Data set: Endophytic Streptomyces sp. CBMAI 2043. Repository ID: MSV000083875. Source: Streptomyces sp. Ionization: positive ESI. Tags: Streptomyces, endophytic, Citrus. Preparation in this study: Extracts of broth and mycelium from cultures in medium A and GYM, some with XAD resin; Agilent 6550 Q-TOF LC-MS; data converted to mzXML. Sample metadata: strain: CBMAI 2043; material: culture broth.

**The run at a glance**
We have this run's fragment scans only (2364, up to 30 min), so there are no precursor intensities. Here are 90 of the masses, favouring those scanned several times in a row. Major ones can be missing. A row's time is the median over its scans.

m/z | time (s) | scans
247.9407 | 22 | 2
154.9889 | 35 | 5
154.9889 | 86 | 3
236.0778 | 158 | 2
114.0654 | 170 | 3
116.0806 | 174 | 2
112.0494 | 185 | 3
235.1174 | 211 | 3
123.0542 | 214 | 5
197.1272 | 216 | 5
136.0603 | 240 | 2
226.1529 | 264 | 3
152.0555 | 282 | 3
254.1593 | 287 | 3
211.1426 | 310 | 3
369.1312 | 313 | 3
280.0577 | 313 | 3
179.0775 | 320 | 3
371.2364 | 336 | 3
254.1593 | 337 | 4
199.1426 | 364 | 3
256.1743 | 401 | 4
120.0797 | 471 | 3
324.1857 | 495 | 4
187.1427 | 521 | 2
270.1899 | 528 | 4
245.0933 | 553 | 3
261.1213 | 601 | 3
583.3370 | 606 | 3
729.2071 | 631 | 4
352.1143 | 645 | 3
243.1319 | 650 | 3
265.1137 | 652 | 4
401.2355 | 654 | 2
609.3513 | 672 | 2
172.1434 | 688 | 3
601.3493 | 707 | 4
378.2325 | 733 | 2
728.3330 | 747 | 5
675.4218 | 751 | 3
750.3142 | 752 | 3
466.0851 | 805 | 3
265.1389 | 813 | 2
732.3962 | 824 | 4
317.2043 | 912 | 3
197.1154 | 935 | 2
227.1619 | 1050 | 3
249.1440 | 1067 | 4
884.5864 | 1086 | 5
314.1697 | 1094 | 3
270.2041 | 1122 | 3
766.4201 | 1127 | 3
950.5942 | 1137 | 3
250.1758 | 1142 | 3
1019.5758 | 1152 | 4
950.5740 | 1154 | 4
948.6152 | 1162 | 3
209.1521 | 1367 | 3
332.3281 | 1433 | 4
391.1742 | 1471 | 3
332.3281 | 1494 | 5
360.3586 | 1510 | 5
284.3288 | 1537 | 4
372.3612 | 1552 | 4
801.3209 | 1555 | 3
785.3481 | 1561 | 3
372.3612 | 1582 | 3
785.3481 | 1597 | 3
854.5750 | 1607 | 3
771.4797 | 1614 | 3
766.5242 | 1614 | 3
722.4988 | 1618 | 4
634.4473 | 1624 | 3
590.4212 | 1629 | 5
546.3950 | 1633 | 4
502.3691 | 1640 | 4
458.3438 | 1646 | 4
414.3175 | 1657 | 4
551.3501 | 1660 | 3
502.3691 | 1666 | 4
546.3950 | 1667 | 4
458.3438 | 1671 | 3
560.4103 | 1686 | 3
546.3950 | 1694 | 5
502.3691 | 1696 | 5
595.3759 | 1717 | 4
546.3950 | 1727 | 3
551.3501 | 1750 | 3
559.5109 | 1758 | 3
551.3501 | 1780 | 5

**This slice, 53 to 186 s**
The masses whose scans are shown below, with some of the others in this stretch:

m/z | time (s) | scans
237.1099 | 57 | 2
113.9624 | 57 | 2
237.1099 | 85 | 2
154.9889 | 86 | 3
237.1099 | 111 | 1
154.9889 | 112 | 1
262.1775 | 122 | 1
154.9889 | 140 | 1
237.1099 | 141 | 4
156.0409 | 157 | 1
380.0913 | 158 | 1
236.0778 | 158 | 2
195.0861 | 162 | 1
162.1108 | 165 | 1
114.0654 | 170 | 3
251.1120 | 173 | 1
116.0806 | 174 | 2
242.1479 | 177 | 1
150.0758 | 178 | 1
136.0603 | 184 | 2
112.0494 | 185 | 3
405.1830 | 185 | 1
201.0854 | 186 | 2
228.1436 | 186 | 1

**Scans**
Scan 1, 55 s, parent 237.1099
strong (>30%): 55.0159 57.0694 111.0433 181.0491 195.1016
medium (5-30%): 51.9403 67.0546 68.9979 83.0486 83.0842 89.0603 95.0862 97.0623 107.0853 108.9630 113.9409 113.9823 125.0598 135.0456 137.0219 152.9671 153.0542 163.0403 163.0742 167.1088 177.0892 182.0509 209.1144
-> Ion formula C13H17O4+; adduct and structure open. Confidence 0.97.
Annotated peaks: 195.1016 = C11H15O3+ (loss of C2H2O); 181.0491 = C9H9O4+ (loss of C4H8); 153.0542 = C8H9O3+ (loss of C5H8O); 125.0598 = C7H9O2+; 111.0433 = C6H7O2+; 107.0853 = C8H11+; 95.0862 = C7H11+; 89.0603 = C4H9O2+; 83.0486 = C5H7O+; 68.9979 = C3HO2+; 67.0546 = C5H7+; 57.0694 = C4H9+

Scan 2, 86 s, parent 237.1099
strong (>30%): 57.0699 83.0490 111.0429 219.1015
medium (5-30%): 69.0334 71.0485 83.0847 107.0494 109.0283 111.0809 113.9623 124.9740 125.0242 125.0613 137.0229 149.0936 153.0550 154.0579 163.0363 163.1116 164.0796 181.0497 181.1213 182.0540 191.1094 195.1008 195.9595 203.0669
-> Ion formula C13H17O4+; adduct and structure open. Confidence 0.99.
Ranked candidates for C13H16O4 [M+H]+: COc1cc2c(cc1OC)C(=O)CC(C)(C)O2, p=10%; CC(=O)c1cc(O)c(O)c(C(=O)CC(C)C)c1 (in silico), p=4%; not listed, p=86%
Annotated peaks: 219.1015 = C13H15O3+ (loss of H2O); 181.0497 = C9H9O4+ (loss of C4H8); 163.1116 = C11H15O+ (loss of C2H2O3); 153.0550 = C8H9O3+ (loss of C5H8O); 137.0229 = C7H5O3+; 125.0242 = C6H5O3+; 111.0809 = C7H11O+; 109.0283 = C6H5O2+; 107.0494 = C7H7O+; 83.0847 = C6H11+; 83.0490 = C5H7O+; 71.0485 = C4H7O+; 69.0334 = C4H5O+; 57.0699 = C4H9+

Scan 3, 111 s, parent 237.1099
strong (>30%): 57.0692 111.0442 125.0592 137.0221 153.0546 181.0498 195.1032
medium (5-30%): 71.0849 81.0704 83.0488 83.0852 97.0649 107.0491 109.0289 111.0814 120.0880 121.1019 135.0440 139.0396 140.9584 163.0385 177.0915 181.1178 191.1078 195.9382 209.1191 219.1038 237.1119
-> Ion formula C13H17O4+; adduct and structure open. Confidence 0.99.
Annotated peaks: 237.1119 = C13H17O4+ precursor; 191.1078 = C12H15O2+ (loss of CH2O2); 181.0498 = C9H9O4+ (loss of C4H8); 177.0915 = C11H13O2+ (loss of C2H4O2); 163.0385 = C9H7O3+ (loss of C4H10O); 153.0546 = C8H9O3+ (loss of C5H8O); 139.0396 = C7H7O3+ (loss of C6H10O); 135.0440 = C8H7O2+; 125.0592 = C7H9O2+; 121.1019 = C9H13+; 111.0814 = C7H11O+; 111.0442 = C6H7O2+; 109.0289 = C6H5O2+; 107.0491 = C7H7O+; 97.0649 = C6H9O+; 83.0852 = C6H11+; 83.0488 = C5H7O+; 81.0704 = C6H9+; 71.0849 = C5H11+; 57.0692 = C4H9+

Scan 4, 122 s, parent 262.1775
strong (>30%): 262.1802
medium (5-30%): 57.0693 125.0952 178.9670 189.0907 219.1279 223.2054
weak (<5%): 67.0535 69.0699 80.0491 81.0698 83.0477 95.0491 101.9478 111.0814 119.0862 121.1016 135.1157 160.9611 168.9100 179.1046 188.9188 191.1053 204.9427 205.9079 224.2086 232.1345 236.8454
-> Tentative composition C16H24NO2+.

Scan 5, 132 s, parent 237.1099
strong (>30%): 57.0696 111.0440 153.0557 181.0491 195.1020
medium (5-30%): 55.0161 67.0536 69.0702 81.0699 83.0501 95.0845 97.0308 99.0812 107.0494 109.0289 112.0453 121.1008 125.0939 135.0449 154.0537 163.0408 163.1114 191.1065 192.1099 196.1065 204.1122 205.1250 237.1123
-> Ion formula C13H17O4+; adduct and structure open. Confidence 0.97.
Annotated peaks: 237.1123 = C13H17O4+ precursor; 195.1020 = C11H15O3+ (loss of C2H2O); 191.1065 = C12H15O2+ (loss of CH2O2); 181.0491 = C9H9O4+ (loss of C4H8); 163.1114 = C11H15O+ (loss of C2H2O3); 153.0557 = C8H9O3+ (loss of C5H8O); 135.0449 = C8H7O2+; 121.1008 = C9H13+; 111.0440 = C6H7O2+; 109.0289 = C6H5O2+; 107.0494 = C7H7O+; 99.0812 = C6H11O+; 83.0501 = C5H7O+; 81.0699 = C6H9+; 69.0702 = C5H9+; 67.0536 = C5H7+; 57.0696 = C4H9+

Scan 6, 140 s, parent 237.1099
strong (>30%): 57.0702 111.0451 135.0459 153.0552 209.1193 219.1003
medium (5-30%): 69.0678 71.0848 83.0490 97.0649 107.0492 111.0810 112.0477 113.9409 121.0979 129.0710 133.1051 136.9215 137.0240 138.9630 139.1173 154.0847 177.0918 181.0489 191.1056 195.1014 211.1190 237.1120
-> Ion formula C13H17O4+; adduct and structure open. Confidence 0.91.
Annotated peaks: 237.1120 = C13H17O4+ precursor; 195.1014 = C11H15O3+ (loss of C2H2O); 181.0489 = C9H9O4+ (loss of C4H8); 177.0918 = C11H13O2+ (loss of C2H4O2); 153.0552 = C8H9O3+ (loss of C5H8O); 137.0240 = C7H5O3+; 129.0710 = C10H9+; 111.0810 = C7H11O+; 111.0451 = C6H7O2+; 107.0492 = C7H7O+; 97.0649 = C6H9O+; 83.0490 = C5H7O+; 71.0848 = C5H11+; 57.0702 = C4H9+

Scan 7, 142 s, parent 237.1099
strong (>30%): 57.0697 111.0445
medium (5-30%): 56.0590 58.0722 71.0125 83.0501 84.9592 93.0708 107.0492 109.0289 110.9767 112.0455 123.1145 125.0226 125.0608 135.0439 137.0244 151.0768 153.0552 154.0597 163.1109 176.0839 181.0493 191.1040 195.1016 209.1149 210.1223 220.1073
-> Ion formula C13H17O4+; adduct and structure open. Confidence 0.99.
Annotated peaks: 195.1016 = C11H15O3+ (loss of C2H2O); 181.0493 = C9H9O4+ (loss of C4H8); 176.0839 = C11H12O2+•; 153.0552 = C8H9O3+ (loss of C5H8O); 137.0244 = C7H5O3+; 135.0439 = C8H7O2+; 125.0608 = C7H9O2+; 125.0226 = C6H5O3+; 111.0445 = C6H7O2+; 109.0289 = C6H5O2+; 107.0492 = C7H7O+; 93.0708 = C7H9+; 83.0501 = C5H7O+; 71.0125 = C3H3O2+; 57.0697 = C4H9+

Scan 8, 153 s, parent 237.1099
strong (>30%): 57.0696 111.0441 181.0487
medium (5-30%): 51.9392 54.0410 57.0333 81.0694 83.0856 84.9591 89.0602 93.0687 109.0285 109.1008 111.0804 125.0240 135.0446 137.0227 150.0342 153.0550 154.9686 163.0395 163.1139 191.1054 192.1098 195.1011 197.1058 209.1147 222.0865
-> Ion formula C13H17O4+; adduct and structure open. Confidence 0.98.
Annotated peaks: 195.1011 = C11H15O3+ (loss of C2H2O); 163.0395 = C9H7O3+ (loss of C4H10O); 153.0550 = C8H9O3+ (loss of C5H8O); 137.0227 = C7H5O3+; 135.0446 = C8H7O2+; 125.0240 = C6H5O3+; 111.0804 = C7H11O+; 111.0441 = C6H7O2+; 109.1008 = C8H13+; 109.0285 = C6H5O2+; 89.0602 = C4H9O2+; 83.0856 = C6H11+; 81.0694 = C6H9+; 57.0696 = C4H9+; 57.0333 = C3H5O+

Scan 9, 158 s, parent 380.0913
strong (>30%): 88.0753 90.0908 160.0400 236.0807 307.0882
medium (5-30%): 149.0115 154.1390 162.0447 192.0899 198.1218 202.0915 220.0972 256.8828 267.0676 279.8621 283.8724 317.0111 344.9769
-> Low-mass fragments fit 90.0908 C4H12NO+, 88.0753 C4H10NO+. No formula scored well. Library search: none.

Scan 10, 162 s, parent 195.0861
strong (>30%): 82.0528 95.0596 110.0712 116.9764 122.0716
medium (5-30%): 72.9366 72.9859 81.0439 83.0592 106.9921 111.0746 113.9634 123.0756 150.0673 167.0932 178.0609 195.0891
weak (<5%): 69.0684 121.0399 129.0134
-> Tentative composition C8H11N4O2+. This spectrum alone may not be enough to confirm it. Confidence 0.84.
Ranked candidates for C8H10N4O2 [M+H]+: Cyclo(-Gly-His), O=C1CNC(=O)C(Cc2cnc[nH]2)N1, p=45%; not listed, p=55%
Annotated peaks: 195.0891 = C8H11N4O2+ precursor; 178.0609 = C8H8N3O2+ (loss of NH3); 167.0932 = C7H11N4O+ (loss of CO); 150.0673 = C7H8N3O+ (loss of CH3NO); 122.0716 = C6H8N3+ (loss of C2H3NO2); 121.0399 = C6H5N2O+ (loss of C2H6N2O); 110.0712 = C5H8N3+ (loss of C3H3NO2); 95.0596 = C5H7N2+; 81.0439 = C4H5N2+

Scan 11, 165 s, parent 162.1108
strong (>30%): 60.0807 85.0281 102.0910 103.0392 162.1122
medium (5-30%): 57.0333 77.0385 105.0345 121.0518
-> Ion formula C7H16NO3+; adduct and structure open. Confidence 1.00. Likely class: Organonitrogen compounds.
Annotated peaks: 162.1122 = C7H16NO3+ precursor; 103.0392 = C4H7O3+ (loss of C3H9N); 102.0910 = C5H12NO+ (loss of C2H4O2); 85.0281 = C4H5O2+; 77.0385 = C6H5+; 60.0807 = C3H10N+; 57.0333 = C3H5O+

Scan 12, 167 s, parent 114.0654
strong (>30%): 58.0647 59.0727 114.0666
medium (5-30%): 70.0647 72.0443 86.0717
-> Ion formula C4H8N3O+; adduct and structure open.

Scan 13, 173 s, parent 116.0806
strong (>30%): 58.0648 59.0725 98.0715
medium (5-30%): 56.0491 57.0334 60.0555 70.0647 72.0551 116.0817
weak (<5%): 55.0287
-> Tentative composition C4H10N3O+. Confidence 0.66.
Annotated peaks: 116.0817 = C4H10N3O+ precursor; 98.0715 = C4H8N3+ (loss of H2O); 58.0648 = C3H8N+ (loss of CH2N2O); 57.0334 = C3H5O+ (loss of CH5N3); 56.0491 = C3H6N+ (loss of CH4N2O); 55.0287 = C2H3N2+ (loss of C2H7NO)

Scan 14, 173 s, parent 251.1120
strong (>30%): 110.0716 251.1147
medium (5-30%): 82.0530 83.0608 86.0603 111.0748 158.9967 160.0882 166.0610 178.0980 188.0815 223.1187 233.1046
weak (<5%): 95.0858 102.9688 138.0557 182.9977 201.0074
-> Ion formula C11H15N4O3+; adduct and structure open. Confidence 0.99. Likely class: Carboxylic acids and derivatives.
Annotated peaks: 251.1147 = C11H15N4O3+ precursor; 233.1046 = C11H13N4O2+ (loss of H2O); 223.1187 = C10H15N4O2+ (loss of CO); 188.0815 = C10H10N3O+ (loss of CH5NO2); 178.0980 = C9H12N3O+ (loss of C2H3NO2); 166.0610 = C7H8N3O2+ (loss of C4H7NO); 160.0882 = C9H10N3+ (loss of C2H5NO3); 138.0557 = C7H8NO2+; 110.0716 = C5H8N3+; 95.0858 = C7H11+; 86.0603 = C4H8NO+; 83.0608 = C4H7N2+

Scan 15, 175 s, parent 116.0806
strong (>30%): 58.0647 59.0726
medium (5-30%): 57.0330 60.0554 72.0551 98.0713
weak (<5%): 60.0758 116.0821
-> Tentative composition C4H10N3O+. Confidence 0.66.
Annotated peaks: 116.0821 = C4H10N3O+ precursor; 98.0713 = C4H8N3+ (loss of H2O); 58.0647 = C3H8N+ (loss of CH2N2O); 57.0330 = C3H5O+ (loss of CH5N3)

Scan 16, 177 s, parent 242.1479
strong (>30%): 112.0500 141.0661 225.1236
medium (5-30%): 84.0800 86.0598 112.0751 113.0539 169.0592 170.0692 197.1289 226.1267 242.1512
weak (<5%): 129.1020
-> Ion C11H20N3O3+, likely [M+H]+ of C11H19N3O3; structure open. Confidence 0.83. Likely class: Carboxylic acids and derivatives.
Ranked candidates for C11H19N3O3 [M+H]+: NCCCCC1NC(=O)C2CC(O)CN2C1=O (in silico), p=12%; not listed, p=88%
Annotated peaks: 242.1512 = C11H20N3O3+ precursor; 225.1236 = C11H17N2O3+ (loss of NH3); 197.1289 = C10H17N2O2+ (loss of CH3NO); 141.0661 = C6H9N2O2+; 129.1020 = C6H13N2O+; 112.0751 = C6H10NO+; 112.0500 = C4H6N3O+; 86.0598 = C4H8NO+; 84.0800 = C5H10N+

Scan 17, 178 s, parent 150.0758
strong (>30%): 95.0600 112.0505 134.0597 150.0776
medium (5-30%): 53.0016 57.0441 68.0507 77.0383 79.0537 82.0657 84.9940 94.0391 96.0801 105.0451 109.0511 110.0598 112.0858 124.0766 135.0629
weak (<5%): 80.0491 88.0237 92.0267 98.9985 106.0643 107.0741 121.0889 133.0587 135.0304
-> Ion C6H8N5+, likely [M+H]+ of C6H7N5; structure open. Confidence 0.86.
Annotated peaks: 150.0776 = C6H8N5+ precursor; 134.0597 = C6H6N4+•; 110.0598 = C4H6N4+•; 109.0511 = C4H5N4+ (loss of C2H3N); 95.0600 = C5H7N2+ (loss of CHN3); 94.0391 = C4H4N3+ (loss of C2H4N2); 57.0441 = C2H5N2+ (loss of C4H3N3)

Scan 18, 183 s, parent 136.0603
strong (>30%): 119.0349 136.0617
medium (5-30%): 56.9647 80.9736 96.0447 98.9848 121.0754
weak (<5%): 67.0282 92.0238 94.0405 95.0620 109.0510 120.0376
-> Ion formula C5H6N5+; adduct and structure open. Confidence 0.99. Likely class: Imidazopyrimidines.
Annotated peaks: 136.0617 = C5H6N5+ precursor; 119.0349 = C5H3N4+ (loss of NH3); 109.0510 = C4H5N4+ (loss of HCN); 94.0405 = C4H4N3+ (loss of CH2N2); 92.0238 = C4H2N3+ (loss of CH4N2); 67.0282 = C3H3N2+ (loss of C2H3N3)

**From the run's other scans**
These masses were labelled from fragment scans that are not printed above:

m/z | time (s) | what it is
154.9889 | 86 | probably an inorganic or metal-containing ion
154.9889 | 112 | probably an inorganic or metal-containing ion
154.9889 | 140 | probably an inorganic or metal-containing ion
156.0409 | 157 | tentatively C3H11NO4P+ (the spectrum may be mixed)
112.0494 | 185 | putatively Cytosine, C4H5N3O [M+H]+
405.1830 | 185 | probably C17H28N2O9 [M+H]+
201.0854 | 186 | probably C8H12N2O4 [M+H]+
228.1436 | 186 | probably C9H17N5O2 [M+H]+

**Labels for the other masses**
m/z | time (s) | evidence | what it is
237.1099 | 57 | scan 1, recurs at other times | C13H17O4+ (perhaps background, or a peak's tail)
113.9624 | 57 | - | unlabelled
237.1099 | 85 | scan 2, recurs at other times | C13H17O4+ (perhaps background, or a peak's tail)
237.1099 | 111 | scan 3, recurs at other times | C13H17O4+ (perhaps background, or a peak's tail)
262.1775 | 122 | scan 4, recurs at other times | tentatively C16H24NO2+ (perhaps background, or a peak's tail)
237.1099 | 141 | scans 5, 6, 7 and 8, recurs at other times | C13H17O4+ (perhaps background, or a peak's tail)
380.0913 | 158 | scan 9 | unlabelled
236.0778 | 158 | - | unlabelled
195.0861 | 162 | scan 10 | tentatively C8H11N4O2+
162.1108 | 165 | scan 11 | C7H16NO3+
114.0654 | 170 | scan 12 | probably C4H8N3O+
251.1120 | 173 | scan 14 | C11H15N4O3+
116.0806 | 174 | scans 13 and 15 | tentatively C4H10N3O+
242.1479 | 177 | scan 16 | probably C11H19N3O3 [M+H]+
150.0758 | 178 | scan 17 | probably C6H7N5 [M+H]+
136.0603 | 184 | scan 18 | C5H6N5+